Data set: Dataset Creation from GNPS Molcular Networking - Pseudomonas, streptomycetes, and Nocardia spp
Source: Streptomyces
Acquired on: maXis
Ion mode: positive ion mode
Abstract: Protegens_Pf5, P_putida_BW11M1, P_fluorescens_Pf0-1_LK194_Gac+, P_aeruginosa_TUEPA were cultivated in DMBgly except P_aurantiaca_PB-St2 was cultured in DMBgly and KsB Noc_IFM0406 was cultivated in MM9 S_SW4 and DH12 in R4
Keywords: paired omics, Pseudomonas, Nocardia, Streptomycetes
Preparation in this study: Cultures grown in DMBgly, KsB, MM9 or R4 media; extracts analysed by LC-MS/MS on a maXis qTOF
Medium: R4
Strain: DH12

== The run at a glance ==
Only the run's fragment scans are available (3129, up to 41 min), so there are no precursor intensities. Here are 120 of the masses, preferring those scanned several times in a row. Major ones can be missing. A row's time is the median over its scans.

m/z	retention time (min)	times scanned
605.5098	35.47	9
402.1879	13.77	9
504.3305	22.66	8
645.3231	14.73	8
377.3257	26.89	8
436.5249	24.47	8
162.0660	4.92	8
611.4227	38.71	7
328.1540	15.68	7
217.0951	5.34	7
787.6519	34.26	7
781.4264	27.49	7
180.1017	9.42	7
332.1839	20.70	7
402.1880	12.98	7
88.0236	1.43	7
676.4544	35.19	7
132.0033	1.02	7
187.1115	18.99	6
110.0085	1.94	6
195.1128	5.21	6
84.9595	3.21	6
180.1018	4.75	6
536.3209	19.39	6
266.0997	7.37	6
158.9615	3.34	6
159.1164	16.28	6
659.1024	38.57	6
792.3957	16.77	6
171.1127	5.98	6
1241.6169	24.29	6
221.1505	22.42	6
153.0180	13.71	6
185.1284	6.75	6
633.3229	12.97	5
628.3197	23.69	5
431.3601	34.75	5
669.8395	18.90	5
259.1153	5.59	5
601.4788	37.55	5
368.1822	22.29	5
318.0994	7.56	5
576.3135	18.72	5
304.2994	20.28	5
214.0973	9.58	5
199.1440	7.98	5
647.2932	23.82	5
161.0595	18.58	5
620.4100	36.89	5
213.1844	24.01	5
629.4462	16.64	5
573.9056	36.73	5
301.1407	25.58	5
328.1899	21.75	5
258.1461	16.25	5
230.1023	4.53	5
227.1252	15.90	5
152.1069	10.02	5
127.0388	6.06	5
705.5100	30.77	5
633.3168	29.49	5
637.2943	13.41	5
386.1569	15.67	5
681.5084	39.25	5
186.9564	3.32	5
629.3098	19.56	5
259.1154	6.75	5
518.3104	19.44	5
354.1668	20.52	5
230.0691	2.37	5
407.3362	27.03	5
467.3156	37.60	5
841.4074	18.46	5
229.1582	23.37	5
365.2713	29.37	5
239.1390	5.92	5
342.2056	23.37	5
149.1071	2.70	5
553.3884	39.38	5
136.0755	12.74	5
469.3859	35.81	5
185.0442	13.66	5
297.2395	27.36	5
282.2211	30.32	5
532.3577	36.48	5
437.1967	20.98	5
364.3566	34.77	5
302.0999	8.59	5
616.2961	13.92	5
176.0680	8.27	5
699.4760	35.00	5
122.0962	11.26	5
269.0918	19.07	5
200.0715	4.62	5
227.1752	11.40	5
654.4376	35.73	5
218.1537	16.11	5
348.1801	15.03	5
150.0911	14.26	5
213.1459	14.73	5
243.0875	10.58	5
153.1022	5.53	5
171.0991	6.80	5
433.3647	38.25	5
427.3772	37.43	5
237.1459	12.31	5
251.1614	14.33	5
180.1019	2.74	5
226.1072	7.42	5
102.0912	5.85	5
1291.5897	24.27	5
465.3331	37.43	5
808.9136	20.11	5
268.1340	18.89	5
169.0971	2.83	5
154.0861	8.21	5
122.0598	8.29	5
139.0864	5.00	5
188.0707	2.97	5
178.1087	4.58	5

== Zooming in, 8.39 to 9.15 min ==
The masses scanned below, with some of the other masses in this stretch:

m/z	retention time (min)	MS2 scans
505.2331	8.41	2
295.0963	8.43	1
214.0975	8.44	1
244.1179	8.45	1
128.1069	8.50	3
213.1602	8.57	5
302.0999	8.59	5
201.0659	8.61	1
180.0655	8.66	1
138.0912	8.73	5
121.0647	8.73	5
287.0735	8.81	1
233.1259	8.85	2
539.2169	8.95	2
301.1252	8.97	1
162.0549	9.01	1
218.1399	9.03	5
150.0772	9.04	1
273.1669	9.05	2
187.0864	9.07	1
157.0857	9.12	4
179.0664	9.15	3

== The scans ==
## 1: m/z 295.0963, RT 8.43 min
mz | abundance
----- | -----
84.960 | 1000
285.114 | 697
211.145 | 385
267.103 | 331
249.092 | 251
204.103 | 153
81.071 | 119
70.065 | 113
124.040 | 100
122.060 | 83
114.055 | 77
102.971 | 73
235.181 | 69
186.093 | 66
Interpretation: Neutral losses: CO to 267.103, CH2O2 to 249.092. Low-mass fragments fit 124.040 C6H6NO2+, 122.060 C7H8NO+, 114.055 C5H8NO2+, 81.071 C6H9+, 70.065 C4H8N+.

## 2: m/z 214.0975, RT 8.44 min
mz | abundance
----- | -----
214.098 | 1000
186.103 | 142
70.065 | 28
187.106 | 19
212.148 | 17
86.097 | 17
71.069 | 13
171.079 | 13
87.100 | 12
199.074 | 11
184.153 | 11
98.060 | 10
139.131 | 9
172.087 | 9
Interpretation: Likely formula C12H11N3O ([M+H]+, ion C12H12N3O+).
Assigned peaks:
70.065 = C4H8N+
98.060 = C5H8NO+
172.087 = C10H10N3+ (loss of C2H2O)
186.103 = C11H12N3+ (loss of CO)
214.098 = precursor

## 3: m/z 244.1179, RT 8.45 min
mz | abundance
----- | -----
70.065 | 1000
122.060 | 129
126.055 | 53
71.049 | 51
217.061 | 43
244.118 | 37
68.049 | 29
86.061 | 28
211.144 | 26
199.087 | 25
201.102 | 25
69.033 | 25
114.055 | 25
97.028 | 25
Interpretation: Best ion formula, uncertain: C11H18NO5+. Class: Carboxylic acids and derivatives.
Assigned peaks:
70.065 = C4H8N+
71.049 = C4H7O+
122.060 = C7H8NO+
126.055 = C6H8NO2+
244.118 = precursor

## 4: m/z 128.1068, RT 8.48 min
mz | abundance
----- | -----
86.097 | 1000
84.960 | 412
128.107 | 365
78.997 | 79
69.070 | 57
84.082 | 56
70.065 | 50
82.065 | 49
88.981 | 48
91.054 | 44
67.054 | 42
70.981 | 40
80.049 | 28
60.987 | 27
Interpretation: Likely formula C7H13NO ([M+H]+, ion C7H14NO+). Class: Piperidines.
Assigned peaks:
67.054 = C5H7+ (loss of C2H7NO)
69.070 = C5H9+ (loss of C2H5NO)
70.065 = C4H8N+ (loss of C3H6O)
82.065 = C5H8N+ (loss of C2H6O)
84.082 = C5H10N+ (loss of C2H4O)
86.097 = C5H12N+ (loss of C2H2O)
128.107 = precursor
Ranked candidates for C7H13NO [M+H]+:
1-acetylpiperidine, CC(=O)N1CCCCC1: 0.44
none of these: 0.56

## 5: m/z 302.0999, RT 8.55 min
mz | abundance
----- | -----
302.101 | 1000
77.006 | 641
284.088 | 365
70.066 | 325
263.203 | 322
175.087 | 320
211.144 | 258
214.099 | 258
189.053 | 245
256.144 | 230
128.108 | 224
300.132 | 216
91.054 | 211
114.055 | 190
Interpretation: Best ion formula, uncertain: C14H17NNaO5+. This scan alone may not settle the call.

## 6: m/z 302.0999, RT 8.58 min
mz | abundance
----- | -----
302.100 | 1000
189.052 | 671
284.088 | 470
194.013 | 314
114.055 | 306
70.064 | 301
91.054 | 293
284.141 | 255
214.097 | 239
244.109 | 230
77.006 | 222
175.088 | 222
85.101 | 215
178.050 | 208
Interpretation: Best ion formula, uncertain: C14H17NNaO5+. This scan alone may not settle the call.

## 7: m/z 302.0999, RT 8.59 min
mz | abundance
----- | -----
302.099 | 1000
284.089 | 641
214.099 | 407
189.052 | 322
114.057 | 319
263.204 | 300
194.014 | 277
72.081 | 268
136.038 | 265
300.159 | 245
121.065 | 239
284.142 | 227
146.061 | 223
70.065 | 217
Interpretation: Best ion formula, uncertain: C14H17NNaO5+. This scan alone may not settle the call.

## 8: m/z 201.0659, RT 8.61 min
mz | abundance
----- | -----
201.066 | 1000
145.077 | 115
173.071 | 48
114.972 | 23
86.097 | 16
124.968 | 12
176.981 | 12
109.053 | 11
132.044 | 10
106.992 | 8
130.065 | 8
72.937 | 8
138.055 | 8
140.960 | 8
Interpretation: Best ion formula, uncertain: C11H9N2O2+.
Assigned peaks:
130.065 = C9H8N+ (loss of C2HNO2)
132.044 = C8H6NO+ (loss of C3H3NO)
145.077 = C9H9N2+ (loss of C2O2)
173.071 = C10H9N2O+ (loss of CO)
201.066 = precursor

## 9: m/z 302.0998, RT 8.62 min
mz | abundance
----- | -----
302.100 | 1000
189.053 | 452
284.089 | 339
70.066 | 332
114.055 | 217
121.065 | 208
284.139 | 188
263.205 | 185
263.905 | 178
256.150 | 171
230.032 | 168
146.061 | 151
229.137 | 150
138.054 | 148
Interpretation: Best ion formula, uncertain: C14H17NNaO5+.

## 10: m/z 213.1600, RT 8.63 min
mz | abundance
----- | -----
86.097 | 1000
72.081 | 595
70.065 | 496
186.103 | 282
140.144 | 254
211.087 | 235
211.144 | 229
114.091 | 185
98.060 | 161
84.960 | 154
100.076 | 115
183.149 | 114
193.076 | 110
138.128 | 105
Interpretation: Best ion formula, uncertain: C11H21N2O2+. Class: Carboxylic acids and derivatives.
Assigned peaks:
70.065 = C4H8N+
72.081 = C4H10N+
86.097 = C5H12N+
98.060 = C5H8NO+
100.076 = C5H10NO+
114.091 = C6H12NO+ (loss of C5H9NO)
138.128 = C9H16N+ (loss of C2H5NO2)
140.144 = C9H18N+ (loss of C2H3NO2)
183.149 = C10H19N2O+ (loss of CH2O)

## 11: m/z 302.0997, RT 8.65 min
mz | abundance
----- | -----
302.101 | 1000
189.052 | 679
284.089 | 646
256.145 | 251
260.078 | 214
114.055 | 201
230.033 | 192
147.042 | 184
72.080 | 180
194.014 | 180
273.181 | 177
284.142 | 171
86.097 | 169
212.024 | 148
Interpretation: Best ion formula, uncertain: C14H17NNaO5+.
Assigned peaks:
72.080 = C4H10N+
86.097 = C5H12N+
114.055 = C5H8NO2+
147.042 = C7H8NaO2+
189.052 = C9H10NaO3+
284.089 = C14H15NNaO4+ (loss of H2O)
302.101 = precursor

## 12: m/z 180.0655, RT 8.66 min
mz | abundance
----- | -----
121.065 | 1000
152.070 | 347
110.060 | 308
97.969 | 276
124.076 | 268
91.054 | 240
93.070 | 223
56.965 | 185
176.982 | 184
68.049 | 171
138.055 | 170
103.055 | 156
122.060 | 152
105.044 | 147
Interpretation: Likely formula C9H9NO3 ([M+H]+, ion C9H10NO3+).
Assigned peaks:
68.049 = C4H6N+
91.054 = C7H7+ (loss of C2H3NO3)
93.070 = C7H9+ (loss of C2HNO3)
103.055 = C8H7+ (loss of CH3NO3)
110.060 = C6H8NO+ (loss of C3H2O2)
121.065 = C8H9O+ (loss of CHNO2)
122.060 = C7H8NO+ (loss of C2H2O2)
124.076 = C7H10NO+ (loss of C2O2)
138.055 = C7H8NO2+ (loss of C2H2O)
152.070 = C8H10NO2+ (loss of CO)

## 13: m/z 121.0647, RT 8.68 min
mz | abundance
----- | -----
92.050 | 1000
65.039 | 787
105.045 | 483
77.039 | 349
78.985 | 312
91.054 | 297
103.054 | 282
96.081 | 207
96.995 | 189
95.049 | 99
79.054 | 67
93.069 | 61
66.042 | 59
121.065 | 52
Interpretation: The ion is C8H9O+. Some main peaks are unassigned, so the spectrum may be mixed.

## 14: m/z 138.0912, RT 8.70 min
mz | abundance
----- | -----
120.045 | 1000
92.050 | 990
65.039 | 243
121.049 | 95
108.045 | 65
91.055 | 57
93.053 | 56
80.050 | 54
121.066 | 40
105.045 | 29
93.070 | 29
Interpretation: The ion is C8H12NO+.
Assigned peaks:
65.039 = C5H5+ (loss of C3H7NO)
80.050 = C5H6N+ (loss of C3H6O)
91.055 = C7H7+ (loss of CH5NO)
92.050 = C6H6N+ (loss of C2H6O)
108.045 = C6H6NO+ (loss of C2H6)
121.066 = C8H9O+ (loss of NH3)

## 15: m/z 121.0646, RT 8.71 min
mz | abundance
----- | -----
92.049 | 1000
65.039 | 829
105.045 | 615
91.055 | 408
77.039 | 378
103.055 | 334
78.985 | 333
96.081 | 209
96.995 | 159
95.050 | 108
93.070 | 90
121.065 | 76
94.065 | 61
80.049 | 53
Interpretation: The ion is C8H9O+. Some main peaks are unassigned, so the spectrum may be mixed.

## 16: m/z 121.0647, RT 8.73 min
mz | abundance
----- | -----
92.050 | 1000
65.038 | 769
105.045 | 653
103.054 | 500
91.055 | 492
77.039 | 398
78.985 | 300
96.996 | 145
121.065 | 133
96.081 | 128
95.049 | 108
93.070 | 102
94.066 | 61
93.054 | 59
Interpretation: The ion is C8H9O+.
Assigned peaks:
65.038 = C5H5+ (loss of C3H4O)
77.039 = C6H5+ (loss of C2H4O)
91.055 = C7H7+ (loss of CH2O)
93.070 = C7H9+ (loss of CO)
95.049 = C6H7O+ (loss of C2H2)
103.054 = C8H7+ (loss of H2O)
121.065 = precursor

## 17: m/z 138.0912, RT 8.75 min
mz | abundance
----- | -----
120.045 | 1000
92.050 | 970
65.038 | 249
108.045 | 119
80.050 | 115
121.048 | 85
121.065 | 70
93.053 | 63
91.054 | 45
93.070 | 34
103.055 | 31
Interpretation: The ion is C8H12NO+.
Assigned peaks:
65.038 = C5H5+ (loss of C3H7NO)
80.050 = C5H6N+ (loss of C3H6O)
91.054 = C7H7+ (loss of CH5NO)
92.050 = C6H6N+ (loss of C2H6O)
108.045 = C6H6NO+ (loss of C2H6)
121.065 = C8H9O+ (loss of NH3)

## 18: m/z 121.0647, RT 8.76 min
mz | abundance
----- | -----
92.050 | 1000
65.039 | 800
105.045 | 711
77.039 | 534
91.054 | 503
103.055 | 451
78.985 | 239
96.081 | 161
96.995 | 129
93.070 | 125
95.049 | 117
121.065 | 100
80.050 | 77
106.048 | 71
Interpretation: The ion is C8H9O+.
Assigned peaks:
65.039 = C5H5+ (loss of C3H4O)
77.039 = C6H5+ (loss of C2H4O)
91.054 = C7H7+ (loss of CH2O)
93.070 = C7H9+ (loss of CO)
95.049 = C6H7O+ (loss of C2H2)
103.055 = C8H7+ (loss of H2O)
121.065 = precursor

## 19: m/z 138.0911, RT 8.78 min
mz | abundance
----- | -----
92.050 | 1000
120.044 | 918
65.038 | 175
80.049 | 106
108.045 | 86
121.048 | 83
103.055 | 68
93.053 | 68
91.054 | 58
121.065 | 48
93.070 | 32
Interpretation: The ion is C8H12NO+.
Assigned peaks:
65.038 = C5H5+ (loss of C3H7NO)
80.049 = C5H6N+ (loss of C3H6O)
91.054 = C7H7+ (loss of CH5NO)
92.050 = C6H6N+ (loss of C2H6O)
103.055 = C8H7+ (loss of H2O + NH3)
108.045 = C6H6NO+ (loss of C2H6)
121.065 = C8H9O+ (loss of NH3)

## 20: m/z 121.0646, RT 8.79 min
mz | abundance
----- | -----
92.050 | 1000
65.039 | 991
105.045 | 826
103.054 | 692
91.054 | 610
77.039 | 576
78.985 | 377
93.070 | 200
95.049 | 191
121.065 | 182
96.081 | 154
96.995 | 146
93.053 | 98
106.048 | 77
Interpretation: The ion is C8H9O+.
Assigned peaks:
65.039 = C5H5+ (loss of C3H4O)
77.039 = C6H5+ (loss of C2H4O)
91.054 = C7H7+ (loss of CH2O)
93.070 = C7H9+ (loss of CO)
95.049 = C6H7O+ (loss of C2H2)
103.054 = C8H7+ (loss of H2O)
121.065 = precursor

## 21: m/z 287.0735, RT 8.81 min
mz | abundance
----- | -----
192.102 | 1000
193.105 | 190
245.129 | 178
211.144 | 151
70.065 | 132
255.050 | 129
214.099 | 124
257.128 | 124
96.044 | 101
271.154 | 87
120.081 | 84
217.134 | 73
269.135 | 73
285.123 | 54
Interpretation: Low-mass fragments fit 70.065 C4H8N+.

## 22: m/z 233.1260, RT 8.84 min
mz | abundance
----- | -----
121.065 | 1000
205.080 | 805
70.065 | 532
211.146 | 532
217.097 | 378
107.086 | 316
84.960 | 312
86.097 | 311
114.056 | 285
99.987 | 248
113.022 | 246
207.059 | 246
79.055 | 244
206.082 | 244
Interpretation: The ion is C11H18N2NaO2+. Another ion of the same compound would help confirm this.

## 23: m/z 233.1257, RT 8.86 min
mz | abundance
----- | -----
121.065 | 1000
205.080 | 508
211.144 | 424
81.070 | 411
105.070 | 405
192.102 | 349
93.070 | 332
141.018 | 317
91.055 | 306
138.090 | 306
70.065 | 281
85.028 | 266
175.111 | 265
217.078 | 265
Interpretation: The ion is C11H18N2NaO2+. Another ion of the same compound would help confirm this.

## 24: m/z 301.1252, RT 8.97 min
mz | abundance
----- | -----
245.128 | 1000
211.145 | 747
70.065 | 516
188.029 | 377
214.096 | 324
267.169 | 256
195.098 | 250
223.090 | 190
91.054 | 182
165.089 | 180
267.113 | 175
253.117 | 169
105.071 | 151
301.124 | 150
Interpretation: Low-mass fragments fit 91.054 C7H7+, 70.065 C4H8N+. Commonly read as 91.054 (benzyl or tropylium), 70.065 (proline immonium), though other structures fit.

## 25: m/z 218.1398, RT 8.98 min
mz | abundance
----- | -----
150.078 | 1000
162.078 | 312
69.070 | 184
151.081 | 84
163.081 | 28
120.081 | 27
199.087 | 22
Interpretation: Likely formula C11H15N5 ([M+H]+, ion C11H16N5+).
Assigned peaks:
69.070 = C5H9+
150.078 = C6H8N5+ (loss of C5H8)
162.078 = C7H8N5+ (loss of C4H8)
Ranked candidates for C11H15N5 [M+H]+:
9-methyl-N-(3-methylbut-2-enyl)purin-6-amine, CC(C)=CCNc1ncnc2c1ncn2C: 0.38
CC(C)=CCNc1ncnc2c1cnn2C: 0.17
N-methyl-N-(3-methylbut-2-enyl)-7H-purin-6-amine, CC(C)=CCN(C)c1ncnc2nc[nH]c12: 0.04
7-methyl-N-(3-methylbut-2-enyl)purin-6-amine, CC(C)=CCNc1ncnc2ncn(C)c12: 0.03
none of these: 0.38

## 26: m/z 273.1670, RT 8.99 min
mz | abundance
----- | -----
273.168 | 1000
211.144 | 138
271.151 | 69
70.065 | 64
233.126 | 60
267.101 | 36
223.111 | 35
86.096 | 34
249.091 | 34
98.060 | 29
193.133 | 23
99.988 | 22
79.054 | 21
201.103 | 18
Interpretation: Low-mass fragments fit 86.096 C5H12N+, 79.054 C6H7+, 70.065 C4H8N+. Commonly read as 70.065 (proline immonium), though other structures fit.

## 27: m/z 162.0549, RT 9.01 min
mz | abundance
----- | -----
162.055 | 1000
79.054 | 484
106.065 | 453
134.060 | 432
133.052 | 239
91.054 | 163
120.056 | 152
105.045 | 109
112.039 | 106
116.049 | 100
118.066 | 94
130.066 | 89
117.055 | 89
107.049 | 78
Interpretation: The ion is C9H8NO2+.
Assigned peaks:
79.054 = C6H7+ (loss of C3HNO2)
91.054 = C7H7+ (loss of C2HNO2)
106.065 = C7H8N+ (loss of C2O2)
107.049 = C7H7O+ (loss of C2HNO)
112.039 = C5H6NO2+ (loss of C4H2)
116.049 = C8H6N+ (loss of CH2O2)
118.066 = C8H8N+ (loss of CO2)
133.052 = C8H7NO+•
134.060 = C8H8NO+ (loss of CO)
162.055 = precursor

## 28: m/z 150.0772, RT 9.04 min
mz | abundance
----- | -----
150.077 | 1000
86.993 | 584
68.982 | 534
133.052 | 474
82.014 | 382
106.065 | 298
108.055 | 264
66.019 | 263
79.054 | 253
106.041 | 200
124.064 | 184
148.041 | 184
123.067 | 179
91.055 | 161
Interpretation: Best ion formula, uncertain: C6H8N5+. May be an in-source fragment.

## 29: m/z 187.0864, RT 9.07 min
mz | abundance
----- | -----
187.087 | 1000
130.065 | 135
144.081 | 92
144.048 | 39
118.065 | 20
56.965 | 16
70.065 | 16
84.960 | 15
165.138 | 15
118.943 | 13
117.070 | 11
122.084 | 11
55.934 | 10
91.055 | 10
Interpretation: Likely formula C11H10N2O ([M+H]+, ion C11H11N2O+).
Assigned peaks:
91.055 = C7H7+ (loss of C4H4N2O)
117.070 = C9H9+ (loss of C2H2N2O)
118.065 = C8H8N+ (loss of C3H3NO)
130.065 = C9H8N+ (loss of C2H3NO)
144.081 = C10H10N+ (loss of HNCO)
187.087 = precursor

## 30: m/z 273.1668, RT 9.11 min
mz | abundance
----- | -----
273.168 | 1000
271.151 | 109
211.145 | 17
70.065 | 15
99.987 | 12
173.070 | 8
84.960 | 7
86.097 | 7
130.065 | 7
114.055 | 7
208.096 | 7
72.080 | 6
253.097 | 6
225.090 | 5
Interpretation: Low-mass fragments fit 86.097 C5H12N+, 70.065 C4H8N+.

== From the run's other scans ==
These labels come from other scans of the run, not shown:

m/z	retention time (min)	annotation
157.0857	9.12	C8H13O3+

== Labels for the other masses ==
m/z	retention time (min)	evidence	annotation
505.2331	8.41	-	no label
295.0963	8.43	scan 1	no label
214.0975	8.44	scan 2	probably C12H11N3O [M+H]+
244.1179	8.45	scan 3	tentatively C11H18NO5+
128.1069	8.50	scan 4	probably C7H13NO [M+H]+
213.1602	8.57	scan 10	tentatively C11H21N2O2+
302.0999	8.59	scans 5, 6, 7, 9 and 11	tentatively C14H17NNaO5+
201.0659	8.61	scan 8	tentatively C11H9N2O2+
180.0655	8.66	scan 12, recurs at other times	probably C9H9NO3 [M+H]+ (perhaps background, or a peak's tail)
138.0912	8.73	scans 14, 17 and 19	C8H12NO+
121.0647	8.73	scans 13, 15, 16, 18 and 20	probably C8H9O+ (the spectrum may be mixed)
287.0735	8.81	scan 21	no label
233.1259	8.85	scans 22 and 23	probably C11H18N2NaO2+
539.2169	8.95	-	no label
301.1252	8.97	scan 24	no label
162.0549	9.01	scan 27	C9H8NO2+
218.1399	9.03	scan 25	probably C11H15N5 [M+H]+
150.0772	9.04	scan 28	tentatively C6H8N5+
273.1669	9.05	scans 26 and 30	no label
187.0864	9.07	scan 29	probably C11H10N2O [M+H]+
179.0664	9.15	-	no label